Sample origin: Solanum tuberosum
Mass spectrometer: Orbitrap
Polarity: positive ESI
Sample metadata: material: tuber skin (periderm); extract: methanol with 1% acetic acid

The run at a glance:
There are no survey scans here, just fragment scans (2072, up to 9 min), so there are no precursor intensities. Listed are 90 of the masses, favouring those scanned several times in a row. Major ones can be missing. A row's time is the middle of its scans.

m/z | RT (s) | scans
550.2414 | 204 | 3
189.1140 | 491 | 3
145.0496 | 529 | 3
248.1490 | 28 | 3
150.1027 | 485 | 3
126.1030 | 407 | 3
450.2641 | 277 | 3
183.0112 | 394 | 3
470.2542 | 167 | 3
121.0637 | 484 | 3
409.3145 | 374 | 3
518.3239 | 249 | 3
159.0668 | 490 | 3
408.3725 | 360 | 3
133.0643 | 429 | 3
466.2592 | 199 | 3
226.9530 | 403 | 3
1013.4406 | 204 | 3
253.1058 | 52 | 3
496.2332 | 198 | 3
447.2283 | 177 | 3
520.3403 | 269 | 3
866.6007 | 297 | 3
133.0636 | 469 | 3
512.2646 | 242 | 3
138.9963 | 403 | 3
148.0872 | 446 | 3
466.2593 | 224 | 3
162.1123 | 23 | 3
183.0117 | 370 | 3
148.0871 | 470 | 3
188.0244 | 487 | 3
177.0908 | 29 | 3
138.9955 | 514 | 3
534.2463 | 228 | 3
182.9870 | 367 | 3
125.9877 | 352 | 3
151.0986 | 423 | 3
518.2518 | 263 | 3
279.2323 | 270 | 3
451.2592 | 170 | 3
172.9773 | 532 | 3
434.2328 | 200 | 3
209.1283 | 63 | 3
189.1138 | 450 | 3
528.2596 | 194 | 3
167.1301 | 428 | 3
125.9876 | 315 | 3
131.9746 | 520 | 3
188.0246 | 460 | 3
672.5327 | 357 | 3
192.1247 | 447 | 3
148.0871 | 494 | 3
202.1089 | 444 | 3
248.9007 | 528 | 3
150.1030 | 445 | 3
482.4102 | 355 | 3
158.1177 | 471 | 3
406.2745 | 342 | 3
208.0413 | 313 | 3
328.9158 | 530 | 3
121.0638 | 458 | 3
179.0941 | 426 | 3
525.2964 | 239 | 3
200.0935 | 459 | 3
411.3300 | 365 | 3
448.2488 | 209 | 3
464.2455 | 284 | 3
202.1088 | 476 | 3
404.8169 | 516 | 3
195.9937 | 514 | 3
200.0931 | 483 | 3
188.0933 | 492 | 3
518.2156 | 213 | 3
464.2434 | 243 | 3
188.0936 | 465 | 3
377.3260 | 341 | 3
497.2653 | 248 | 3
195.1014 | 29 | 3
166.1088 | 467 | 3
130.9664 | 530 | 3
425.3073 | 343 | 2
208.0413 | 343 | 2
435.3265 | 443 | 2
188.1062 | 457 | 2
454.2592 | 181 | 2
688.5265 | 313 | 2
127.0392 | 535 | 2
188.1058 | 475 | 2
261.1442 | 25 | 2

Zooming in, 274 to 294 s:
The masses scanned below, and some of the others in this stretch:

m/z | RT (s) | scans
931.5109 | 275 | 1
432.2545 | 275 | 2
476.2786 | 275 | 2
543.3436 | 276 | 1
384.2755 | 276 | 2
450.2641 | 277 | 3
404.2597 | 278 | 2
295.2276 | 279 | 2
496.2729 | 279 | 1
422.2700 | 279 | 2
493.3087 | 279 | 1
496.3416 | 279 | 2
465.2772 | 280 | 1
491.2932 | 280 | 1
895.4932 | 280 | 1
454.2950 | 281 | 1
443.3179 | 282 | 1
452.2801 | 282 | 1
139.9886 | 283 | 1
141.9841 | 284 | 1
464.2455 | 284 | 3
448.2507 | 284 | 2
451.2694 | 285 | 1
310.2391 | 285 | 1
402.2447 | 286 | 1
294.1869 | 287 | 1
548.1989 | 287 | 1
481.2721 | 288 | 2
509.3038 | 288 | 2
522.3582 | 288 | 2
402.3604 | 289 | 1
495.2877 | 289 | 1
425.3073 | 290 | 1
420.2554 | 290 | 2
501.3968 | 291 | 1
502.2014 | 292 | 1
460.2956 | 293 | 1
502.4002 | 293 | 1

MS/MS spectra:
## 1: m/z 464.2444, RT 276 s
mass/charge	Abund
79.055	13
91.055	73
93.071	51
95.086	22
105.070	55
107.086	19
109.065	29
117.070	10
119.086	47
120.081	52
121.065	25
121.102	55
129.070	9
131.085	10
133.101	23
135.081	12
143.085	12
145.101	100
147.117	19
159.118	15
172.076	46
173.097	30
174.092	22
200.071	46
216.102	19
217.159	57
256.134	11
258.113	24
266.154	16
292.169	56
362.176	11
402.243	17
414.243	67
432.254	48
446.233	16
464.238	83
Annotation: Neutral losses: H2O to 446.233. Candidate ion formulas, none certain: C28H34NO5+, score 0.73; C21H39NO8P+, score 0.24. Top candidate: [M+H]+ of C28H33NO5. Under C28H34NO5+: assigned product ions: 446.233 C28H32NO4+, 402.243 C27H32NO2+, 362.176 C23H24NO3+, 292.169 C20H22NO+, 266.154 C18H20NO+, 258.113 C15H16NO3+, 256.134 C16H18NO2+, 217.159 C15H21O+, 216.102 C13H14NO2+, 200.071 C12H10NO2+, 174.092 C11H12NO+, 173.097 C12H13O+, 172.076 C11H10NO+, 159.118 C12H15+, 147.117 C11H15+, 145.101 C11H13+, 143.085 C11H11+, 135.081 C9H11O+, 133.101 C10H13+, 131.085 C10H11+, 129.070 C10H9+, 121.102 C9H13+, 121.065 C8H9O+, 120.081 C8H10N+, 119.086 C9H11+, 117.070 C9H9+, 109.065 C7H9O+, 107.086 C8H11+, 105.070 C8H9+, 95.086 C7H11+, 93.071 C7H9+, 91.055 C7H7+, 79.055 C6H7+.

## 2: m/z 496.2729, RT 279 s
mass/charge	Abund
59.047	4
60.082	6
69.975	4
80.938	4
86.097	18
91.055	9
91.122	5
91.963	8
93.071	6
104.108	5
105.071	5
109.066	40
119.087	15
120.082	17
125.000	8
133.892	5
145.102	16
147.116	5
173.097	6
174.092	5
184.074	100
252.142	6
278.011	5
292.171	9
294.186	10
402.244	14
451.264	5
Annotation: Small ions: 145.102 C11H13+, 120.082 C8H10N+, 119.087 C9H11+, 109.066 C7H9O+, 104.108 C5H14NO+, 93.071 C7H9+, 91.055 C7H7+, 86.097 C5H12N+, 60.082 C3H10N+. Commonly read as 120.082 (phenylalanine immonium), though other structures fit.

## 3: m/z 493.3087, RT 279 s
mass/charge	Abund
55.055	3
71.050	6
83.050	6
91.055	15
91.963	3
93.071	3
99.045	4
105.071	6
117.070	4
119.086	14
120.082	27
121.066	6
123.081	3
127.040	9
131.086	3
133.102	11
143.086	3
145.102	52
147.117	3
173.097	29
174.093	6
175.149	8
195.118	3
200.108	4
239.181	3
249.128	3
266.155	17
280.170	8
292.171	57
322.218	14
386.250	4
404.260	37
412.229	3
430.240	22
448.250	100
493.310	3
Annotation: The ion is C30H41N2O4+. Confidence 0.99.
Assigned peaks:
  71.050 C4H7O+
  83.050 C5H7O+
  91.055 C7H7+
  99.045 C5H7O2+
  105.071 C8H9+
  117.070 C9H9+
  119.086 C9H11+
  120.082 C8H10N+
  121.066 C8H9O+
  127.040 C6H7O3+
  133.102 C10H13+
  145.102 C11H13+
  173.097 C12H13O+
  174.093 C11H12NO+
  175.149 C13H19+
  200.108 C13H14NO+
  266.155 C18H20NO+
  280.170 C19H22NO+
  292.171 C20H22NO+
  322.218 C22H28NO+ loss of C8H13NO3
  404.260 C27H34NO2+ loss of C3H7NO2
  430.240 C28H32NO3+
  448.250 C28H34NO4+ loss of C2H7N
  493.310 C30H41N2O4+ precursor

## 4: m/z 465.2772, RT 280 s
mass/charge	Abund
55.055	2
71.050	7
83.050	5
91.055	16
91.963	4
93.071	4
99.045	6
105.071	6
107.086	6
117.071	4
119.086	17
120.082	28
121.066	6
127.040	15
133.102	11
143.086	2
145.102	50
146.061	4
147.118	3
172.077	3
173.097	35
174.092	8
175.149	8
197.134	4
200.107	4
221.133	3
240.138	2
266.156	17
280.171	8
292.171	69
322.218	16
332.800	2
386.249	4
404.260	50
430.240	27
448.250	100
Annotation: The ion is C28H37N2O4+. Confidence 1.00.
Assigned peaks:
  71.050 C4H7O+
  83.050 C5H7O+
  91.055 C7H7+
  93.071 C7H9+
  99.045 C5H7O2+
  105.071 C8H9+
  107.086 C8H11+
  119.086 C9H11+
  120.082 C8H10N+
  121.066 C8H9O+
  127.040 C6H7O3+
  133.102 C10H13+
  145.102 C11H13+
  173.097 C12H13O+
  174.092 C11H12NO+
  175.149 C13H19+
  266.156 C18H20NO+ loss of C10H17NO3
  280.171 C19H22NO+ loss of C9H15NO3
  292.171 C20H22NO+ loss of C8H15NO3
  322.218 C22H28NO+ loss of C6H9NO3
  404.260 C27H34NO2+ loss of CH3NO2
  430.240 C28H32NO3+ loss of H2O + NH3
  448.250 C28H34NO4+ loss of NH3
Ranked candidates for C28H33NO4 [M+NH4]+:
  arthriniumnin A, CC1=CCC(=O)OC23C(=O)NC(Cc4ccccc4)C2C(C)C(C)=CC3C=CCC(C)C1=O: 0.22
  something else: 0.78

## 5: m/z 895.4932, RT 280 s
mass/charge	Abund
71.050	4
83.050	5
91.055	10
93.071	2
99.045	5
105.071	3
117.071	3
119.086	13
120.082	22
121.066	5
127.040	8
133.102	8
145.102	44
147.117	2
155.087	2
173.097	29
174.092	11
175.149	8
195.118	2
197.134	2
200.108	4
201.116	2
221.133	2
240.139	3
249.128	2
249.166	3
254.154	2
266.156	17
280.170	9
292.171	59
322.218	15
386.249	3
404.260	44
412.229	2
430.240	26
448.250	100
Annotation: Ion formula probably C56H67N2O8+. Another ion of the same compound would help confirm this. Confidence 0.82.
Assigned peaks:
  83.050 C5H7O+
  91.055 C7H7+
  99.045 C5H7O2+
  119.086 C9H11+
  120.082 C8H10N+
  121.066 C8H9O+
  127.040 C6H7O3+
  133.102 C10H13+
  145.102 C11H13+
  173.097 C12H13O+
  174.092 C11H12NO+
  175.149 C13H19+
  266.156 C18H20NO+
  280.170 C19H22NO+
  292.171 C20H22NO+
  322.218 C22H28NO+
  404.260 C27H34NO2+
  430.240 C28H32NO3+
  448.250 C28H34NO4+

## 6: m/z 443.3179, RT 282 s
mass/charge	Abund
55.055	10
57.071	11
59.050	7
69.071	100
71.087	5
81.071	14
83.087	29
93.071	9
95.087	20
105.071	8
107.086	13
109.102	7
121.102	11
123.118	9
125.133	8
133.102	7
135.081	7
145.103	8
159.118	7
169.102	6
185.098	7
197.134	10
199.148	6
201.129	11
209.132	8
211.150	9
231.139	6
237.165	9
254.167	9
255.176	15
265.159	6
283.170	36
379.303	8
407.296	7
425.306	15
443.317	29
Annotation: The ion is C28H43O4+. Confidence 1.00.
Assigned peaks:
  55.055 C4H7+
  57.071 C4H9+
  59.050 C3H7O+
  69.071 C5H9+
  71.087 C5H11+
  81.071 C6H9+
  83.087 C6H11+
  93.071 C7H9+
  95.087 C7H11+
  105.071 C8H9+
  107.086 C8H11+
  109.102 C8H13+
  121.102 C9H13+
  123.118 C9H15+
  125.133 C9H17+
  133.102 C10H13+
  135.081 C9H11O+
  145.103 C11H13+
  159.118 C12H15+
  169.102 C13H13+
  197.134 C15H17+
  199.148 C15H19+
  201.129 C14H17O+
  209.132 C16H17+
  211.150 C16H19+
  231.139 C15H19O2+
  237.165 C18H21+
  255.176 C18H23O+ loss of C10H20O3
  283.170 C19H23O2+ loss of C9H20O2
  379.303 C27H39O+ loss of CH2O2 + H2O
  407.296 C28H39O2+ loss of 2 H2O
  425.306 C28H41O3+ loss of H2O
  443.317 C28H43O4+ precursor

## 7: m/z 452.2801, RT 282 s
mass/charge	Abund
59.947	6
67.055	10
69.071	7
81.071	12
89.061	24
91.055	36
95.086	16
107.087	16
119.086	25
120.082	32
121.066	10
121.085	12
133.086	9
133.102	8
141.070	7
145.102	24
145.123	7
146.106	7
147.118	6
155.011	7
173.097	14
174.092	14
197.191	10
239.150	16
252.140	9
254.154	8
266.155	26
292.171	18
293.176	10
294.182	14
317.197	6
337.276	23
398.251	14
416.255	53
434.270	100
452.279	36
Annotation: Ion C28H38NO4+, likely [M+H]+ of C28H37NO4; structure open. Confidence 0.91.
Assigned peaks:
  67.055 C5H7+
  69.071 C5H9+
  81.071 C6H9+
  91.055 C7H7+
  95.086 C7H11+
  107.087 C8H11+
  119.086 C9H11+
  120.082 C8H10N+
  121.066 C8H9O+
  133.102 C10H13+
  141.070 C11H9+
  145.102 C11H13+
  145.123 C8H17O2+
  147.118 C11H15+
  173.097 C12H13O+
  174.092 C11H12NO+
  197.191 C13H25O+
  252.140 C17H18NO+
  254.154 C17H20NO+ loss of C11H18O3
  266.155 C18H20NO+ loss of C10H18O3
  292.171 C20H22NO+ loss of C8H16O3
  293.176 C17H25O4+ loss of C11H13N
  294.182 C17H26O4+•
  337.276 C24H35N+•
  398.251 C28H32NO+ loss of 3 H2O
  434.270 C28H36NO3+ loss of H2O
  452.279 C28H38NO4+ precursor

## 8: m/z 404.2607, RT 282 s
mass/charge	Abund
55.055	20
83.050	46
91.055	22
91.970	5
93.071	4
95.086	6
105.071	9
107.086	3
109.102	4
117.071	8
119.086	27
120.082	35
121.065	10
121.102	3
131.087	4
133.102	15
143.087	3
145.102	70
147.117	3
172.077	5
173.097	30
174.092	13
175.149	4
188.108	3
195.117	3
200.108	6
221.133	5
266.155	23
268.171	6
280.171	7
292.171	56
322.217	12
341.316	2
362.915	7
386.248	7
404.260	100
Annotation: The ion is C27H34NO2+. Confidence 0.93.
Assigned peaks:
  55.055 C4H7+
  83.050 C5H7O+
  91.055 C7H7+
  93.071 C7H9+
  95.086 C7H11+
  105.071 C8H9+
  107.086 C8H11+
  109.102 C8H13+
  117.071 C9H9+
  119.086 C9H11+
  120.082 C8H10N+
  121.065 C8H9O+
  121.102 C9H13+
  131.087 C10H11+
  133.102 C10H13+
  143.087 C11H11+
  145.102 C11H13+
  147.117 C11H15+
  172.077 C11H10NO+
  173.097 C12H13O+
  174.092 C11H12NO+
  175.149 C13H19+
  188.108 C12H14NO+
  195.117 C15H15+
  200.108 C13H14NO+
  221.133 C17H17+ loss of C10H17NO2
  266.155 C18H20NO+ loss of C9H14O
  268.171 C18H22NO+ loss of C9H12O
  280.171 C19H22NO+ loss of C8H12O
  292.171 C20H22NO+ loss of C7H12O
  322.217 C22H28NO+ loss of C5H6O
  386.248 C27H32NO+ loss of H2O
  404.260 C27H34NO2+ precursor

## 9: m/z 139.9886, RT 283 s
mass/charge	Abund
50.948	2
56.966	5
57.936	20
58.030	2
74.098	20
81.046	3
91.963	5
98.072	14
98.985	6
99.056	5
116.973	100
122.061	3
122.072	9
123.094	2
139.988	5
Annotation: Reads as inorganic or metal-containing ion. This scan alone may not settle the call. Confidence 0.70.

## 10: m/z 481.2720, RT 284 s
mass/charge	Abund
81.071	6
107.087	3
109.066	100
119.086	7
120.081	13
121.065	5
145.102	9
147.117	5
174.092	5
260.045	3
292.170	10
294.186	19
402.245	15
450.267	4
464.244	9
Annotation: Ion C28H37N2O5+, likely [M+NH4]+ of C28H33NO5; structure open. Confidence 0.90.
Assigned peaks:
  81.071 C6H9+
  109.066 C7H9O+
  119.086 C9H11+
  120.081 C8H10N+
  121.065 C8H9O+
  145.102 C11H13+
  147.117 C11H15+
  174.092 C11H12NO+
  292.170 C20H22NO+ loss of C8H15NO4
  294.186 C20H24NO+ loss of C8H13NO4
  402.245 C27H32NO2+ loss of CH5NO3
  464.244 C28H34NO5+ loss of NH3
Ranked candidates for C28H33NO5 [M+NH4]+:
  cytochalasin Z16, CC1=CC2C=CCC(C)C(=O)C(C)C=COC(=O)OC23C(=O)NC(Cc2ccccc2)C3C1C: 0.21
  something else: 0.79

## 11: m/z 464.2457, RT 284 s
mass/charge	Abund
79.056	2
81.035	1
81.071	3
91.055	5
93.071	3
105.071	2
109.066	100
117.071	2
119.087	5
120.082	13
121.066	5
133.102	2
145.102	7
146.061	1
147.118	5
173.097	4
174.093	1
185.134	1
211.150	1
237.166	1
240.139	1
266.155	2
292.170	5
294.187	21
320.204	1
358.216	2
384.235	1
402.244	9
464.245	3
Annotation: Comes out with scan 10, and together they fit one molecule, C28H33NO5, as [M+NH4]+ there and [M+H]+ here. The ion is then C28H34NO5+.
Assigned peaks:
  91.055 C7H7+
  109.066 C7H9O+
  119.087 C9H11+
  120.082 C8H10N+
  121.066 C8H9O+
  145.102 C11H13+
  147.118 C11H15+
  292.170 C20H22NO+ loss of C8H12O4
  294.187 C20H24NO+ loss of C8H10O4
  402.244 C27H32NO2+ loss of CH2O3
  464.245 C28H34NO5+ precursor

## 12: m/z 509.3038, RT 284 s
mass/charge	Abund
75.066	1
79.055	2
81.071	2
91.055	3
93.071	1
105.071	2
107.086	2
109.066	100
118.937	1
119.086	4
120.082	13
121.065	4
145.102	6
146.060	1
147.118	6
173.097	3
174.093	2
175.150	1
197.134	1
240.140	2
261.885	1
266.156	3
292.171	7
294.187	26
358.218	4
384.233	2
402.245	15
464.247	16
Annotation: Neutral losses: C2H7N to 464.247. Small ions: 147.118 C11H15+, 145.102 C11H13+, 120.082 C8H10N+, 109.066 C7H9O+. Candidate ion formulas, none certain: C27H45N2O5S+, score 0.11.

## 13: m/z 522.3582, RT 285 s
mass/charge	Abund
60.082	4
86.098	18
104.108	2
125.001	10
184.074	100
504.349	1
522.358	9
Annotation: The ion is C26H53NO7P+. Confidence 1.00. Class: Glycerophospholipids.
Assigned peaks:
  86.098 C5H12N+
  125.001 C2H6O4P+
  184.074 C5H15NO4P+
  522.358 C26H53NO7P+ precursor

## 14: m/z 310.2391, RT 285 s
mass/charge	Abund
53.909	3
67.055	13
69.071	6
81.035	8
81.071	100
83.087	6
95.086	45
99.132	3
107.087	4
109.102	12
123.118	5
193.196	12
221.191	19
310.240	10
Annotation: Ion formula probably C18H32NO3+. Confidence 0.86.
Assigned peaks:
  67.055 C5H7+
  69.071 C5H9+
  81.035 C5H5O+
  81.071 C6H9+
  83.087 C6H11+
  95.086 C7H11+
  109.102 C8H13+
  123.118 C9H15+ loss of C9H17NO3
  193.196 C14H25+ loss of C4H7NO3
  221.191 C15H25O+ loss of C3H7NO2
  310.240 C18H32NO3+ precursor

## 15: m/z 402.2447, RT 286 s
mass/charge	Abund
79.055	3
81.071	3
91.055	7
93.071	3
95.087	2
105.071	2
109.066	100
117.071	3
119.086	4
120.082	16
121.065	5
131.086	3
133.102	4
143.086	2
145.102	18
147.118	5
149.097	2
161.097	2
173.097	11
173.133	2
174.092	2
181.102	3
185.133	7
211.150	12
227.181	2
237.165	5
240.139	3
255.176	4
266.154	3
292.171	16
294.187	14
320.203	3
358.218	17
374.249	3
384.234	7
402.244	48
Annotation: The ion is C27H32NO2+. Confidence 0.94.
Assigned peaks:
  91.055 C7H7+
  109.066 C7H9O+
  120.082 C8H10N+
  121.065 C8H9O+
  145.102 C11H13+
  147.118 C11H15+
  173.097 C12H13O+
  185.133 C14H17+
  211.150 C16H19+ loss of C11H13NO2
  237.165 C18H21+ loss of C9H11NO2
  255.176 C18H23O+ loss of C9H9NO
  292.171 C20H22NO+ loss of C7H10O
  294.187 C20H24NO+ loss of C7H8O
  358.218 C25H28NO+ loss of C2H4O
  384.234 C27H30NO+ loss of H2O
  402.244 C27H32NO2+ precursor

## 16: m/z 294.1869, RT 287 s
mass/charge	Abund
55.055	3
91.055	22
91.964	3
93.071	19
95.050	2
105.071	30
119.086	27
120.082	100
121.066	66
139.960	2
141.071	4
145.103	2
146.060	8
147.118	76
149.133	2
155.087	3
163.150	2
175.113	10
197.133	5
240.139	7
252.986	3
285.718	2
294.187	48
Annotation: The ion is C20H24NO+. Confidence 0.98.
Assigned peaks:
  91.055 C7H7+
  93.071 C7H9+
  105.071 C8H9+ loss of C12H15NO
  119.086 C9H11+ loss of C11H13NO
  120.082 C8H10N+ loss of C12H14O
  121.066 C8H9O+ loss of C12H15N
  146.060 C9H8NO+ loss of C11H16
  147.118 C11H15+ loss of C9H9NO
  175.113 C12H15O+ loss of C8H9N
  197.133 C15H17+ loss of C5H7NO
  240.139 C16H18NO+ loss of C4H6
  294.187 C20H24NO+ precursor

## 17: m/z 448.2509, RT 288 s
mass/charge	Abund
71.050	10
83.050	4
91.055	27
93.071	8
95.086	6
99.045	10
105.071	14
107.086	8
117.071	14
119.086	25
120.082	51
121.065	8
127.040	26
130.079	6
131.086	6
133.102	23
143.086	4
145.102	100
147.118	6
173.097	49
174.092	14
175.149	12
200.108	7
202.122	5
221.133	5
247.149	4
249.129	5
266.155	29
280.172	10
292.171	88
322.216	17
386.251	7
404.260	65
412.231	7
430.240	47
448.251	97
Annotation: The ion is C28H34NO4+. Confidence 1.00.
Assigned peaks:
  71.050 C4H7O+
  83.050 C5H7O+
  91.055 C7H7+
  93.071 C7H9+
  95.086 C7H11+
  99.045 C5H7O2+
  105.071 C8H9+
  107.086 C8H11+
  117.071 C9H9+
  119.086 C9H11+
  120.082 C8H10N+
  121.065 C8H9O+
  127.040 C6H7O3+
  131.086 C10H11+
  133.102 C10H13+
  143.086 C11H11+
  145.102 C11H13+
  147.118 C11H15+
  173.097 C12H13O+
  174.092 C11H12NO+
  175.149 C13H19+
  200.108 C13H14NO+
  221.133 C17H17+
  247.149 C19H19+
  249.129 C18H17O+ loss of C10H17NO3
  266.155 C18H20NO+ loss of C10H14O3
  280.172 C19H22NO+ loss of C9H12O3
  292.171 C20H22NO+ loss of C8H12O3
  322.216 C22H28NO+ loss of C6H6O3
  386.251 C27H32NO+ loss of CH2O3
  404.260 C27H34NO2+ loss of CO2
  412.231 C28H30NO2+ loss of 2 H2O
  430.240 C28H32NO3+ loss of H2O
  448.251 C28H34NO4+ precursor

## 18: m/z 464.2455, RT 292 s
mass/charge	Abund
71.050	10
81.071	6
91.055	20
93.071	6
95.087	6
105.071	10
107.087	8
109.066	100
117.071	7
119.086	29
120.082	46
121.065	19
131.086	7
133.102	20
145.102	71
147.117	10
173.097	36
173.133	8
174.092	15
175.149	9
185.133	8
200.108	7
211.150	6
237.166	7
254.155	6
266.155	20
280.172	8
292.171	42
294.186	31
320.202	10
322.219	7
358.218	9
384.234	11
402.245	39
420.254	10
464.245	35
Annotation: Elutes with scan 10, and together they fit one molecule, C28H33NO5, as [M+NH4]+ there and [M+H]+ here. So this ion is probably C28H34NO5+.
Assigned peaks:
  71.050 C4H7O+
  81.071 C6H9+
  91.055 C7H7+
  93.071 C7H9+
  95.087 C7H11+
  105.071 C8H9+
  107.087 C8H11+
  109.066 C7H9O+
  117.071 C9H9+
  119.086 C9H11+
  120.082 C8H10N+
  121.065 C8H9O+
  131.086 C10H11+
  133.102 C10H13+
  145.102 C11H13+
  147.117 C11H15+
  173.097 C12H13O+
  173.133 C13H17+
  174.092 C11H12NO+
  175.149 C13H19+
  185.133 C14H17+
  200.108 C13H14NO+
  211.150 C16H19+
  237.166 C18H21+
  254.155 C17H20NO+
  266.155 C18H20NO+ loss of C10H14O4
  280.172 C19H22NO+ loss of C9H12O4
  292.171 C20H22NO+ loss of C8H12O4
  294.186 C20H24NO+ loss of C8H10O4
  320.202 C22H26NO+ loss of C6H8O4
  322.219 C22H28NO+ loss of C6H6O4
  358.218 C25H28NO+ loss of C3H6O4
  384.234 C27H30NO+ loss of CH4O4
  402.245 C27H32NO2+ loss of CH2O3
  420.254 C27H34NO3+ loss of CO2
  464.245 C28H34NO5+ precursor
Ranked candidates for C28H33NO5 [M+H]+:
  Arundisin F, CC1=CCOC(=O)OC23C(=O)NC(Cc4ccccc4)C2C(C)C(C)=CC3C=CCC(C)C1=O: 0.25
  CC1=CCC(=O)OC23C(=O)NC(Cc4ccccc4)C2C(C)C2(C)OC2C3C=CCC(C)C1=O: 0.05
  something else: 0.70

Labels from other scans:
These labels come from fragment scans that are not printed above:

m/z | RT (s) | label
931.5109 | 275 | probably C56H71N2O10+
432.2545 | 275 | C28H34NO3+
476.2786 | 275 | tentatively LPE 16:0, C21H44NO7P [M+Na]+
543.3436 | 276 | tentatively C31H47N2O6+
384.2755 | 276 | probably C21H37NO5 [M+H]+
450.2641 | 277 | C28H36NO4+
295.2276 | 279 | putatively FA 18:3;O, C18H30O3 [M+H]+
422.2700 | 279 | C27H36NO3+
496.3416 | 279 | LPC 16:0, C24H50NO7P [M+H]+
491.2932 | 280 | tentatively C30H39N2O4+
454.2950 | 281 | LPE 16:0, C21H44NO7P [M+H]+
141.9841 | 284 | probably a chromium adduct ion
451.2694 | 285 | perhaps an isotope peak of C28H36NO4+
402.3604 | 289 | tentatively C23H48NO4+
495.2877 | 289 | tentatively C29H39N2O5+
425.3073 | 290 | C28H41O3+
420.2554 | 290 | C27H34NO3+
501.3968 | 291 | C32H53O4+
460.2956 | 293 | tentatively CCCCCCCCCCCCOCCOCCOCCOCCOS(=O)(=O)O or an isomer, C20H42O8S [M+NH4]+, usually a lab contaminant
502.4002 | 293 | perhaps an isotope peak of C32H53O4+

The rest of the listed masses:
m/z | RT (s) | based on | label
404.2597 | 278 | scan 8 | C27H34NO2+
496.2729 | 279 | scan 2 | unknown
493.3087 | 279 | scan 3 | C30H41N2O4+
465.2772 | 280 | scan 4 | C28H37N2O4+
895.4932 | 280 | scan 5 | tentatively C56H67N2O8+
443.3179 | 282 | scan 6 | C28H43O4+
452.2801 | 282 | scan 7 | probably C28H37NO4 [M+H]+
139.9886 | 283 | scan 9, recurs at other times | probably an inorganic or metal-containing ion (perhaps background, or a peak's tail)
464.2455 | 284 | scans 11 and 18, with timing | probably [M+H]+ of the molecule that gives 481.2721 (C28H33NO5)
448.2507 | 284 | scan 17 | C28H34NO4+
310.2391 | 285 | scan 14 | tentatively C18H32NO3+
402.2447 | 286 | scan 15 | C27H32NO2+
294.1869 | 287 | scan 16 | C20H24NO+
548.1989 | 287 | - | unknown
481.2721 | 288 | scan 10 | probably C28H33NO5 [M+NH4]+
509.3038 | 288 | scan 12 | unknown
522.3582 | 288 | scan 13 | C26H53NO7P+
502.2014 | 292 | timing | probably [M+K]+ of the molecule that gives 481.2721 (C28H33NO5)

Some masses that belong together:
- At 288 s, 3 masses probably come from one molecule, C28H33NO5: 481.2721 [M+NH4]+, 464.2455 [M+H]+ and 502.2014 [M+K]+.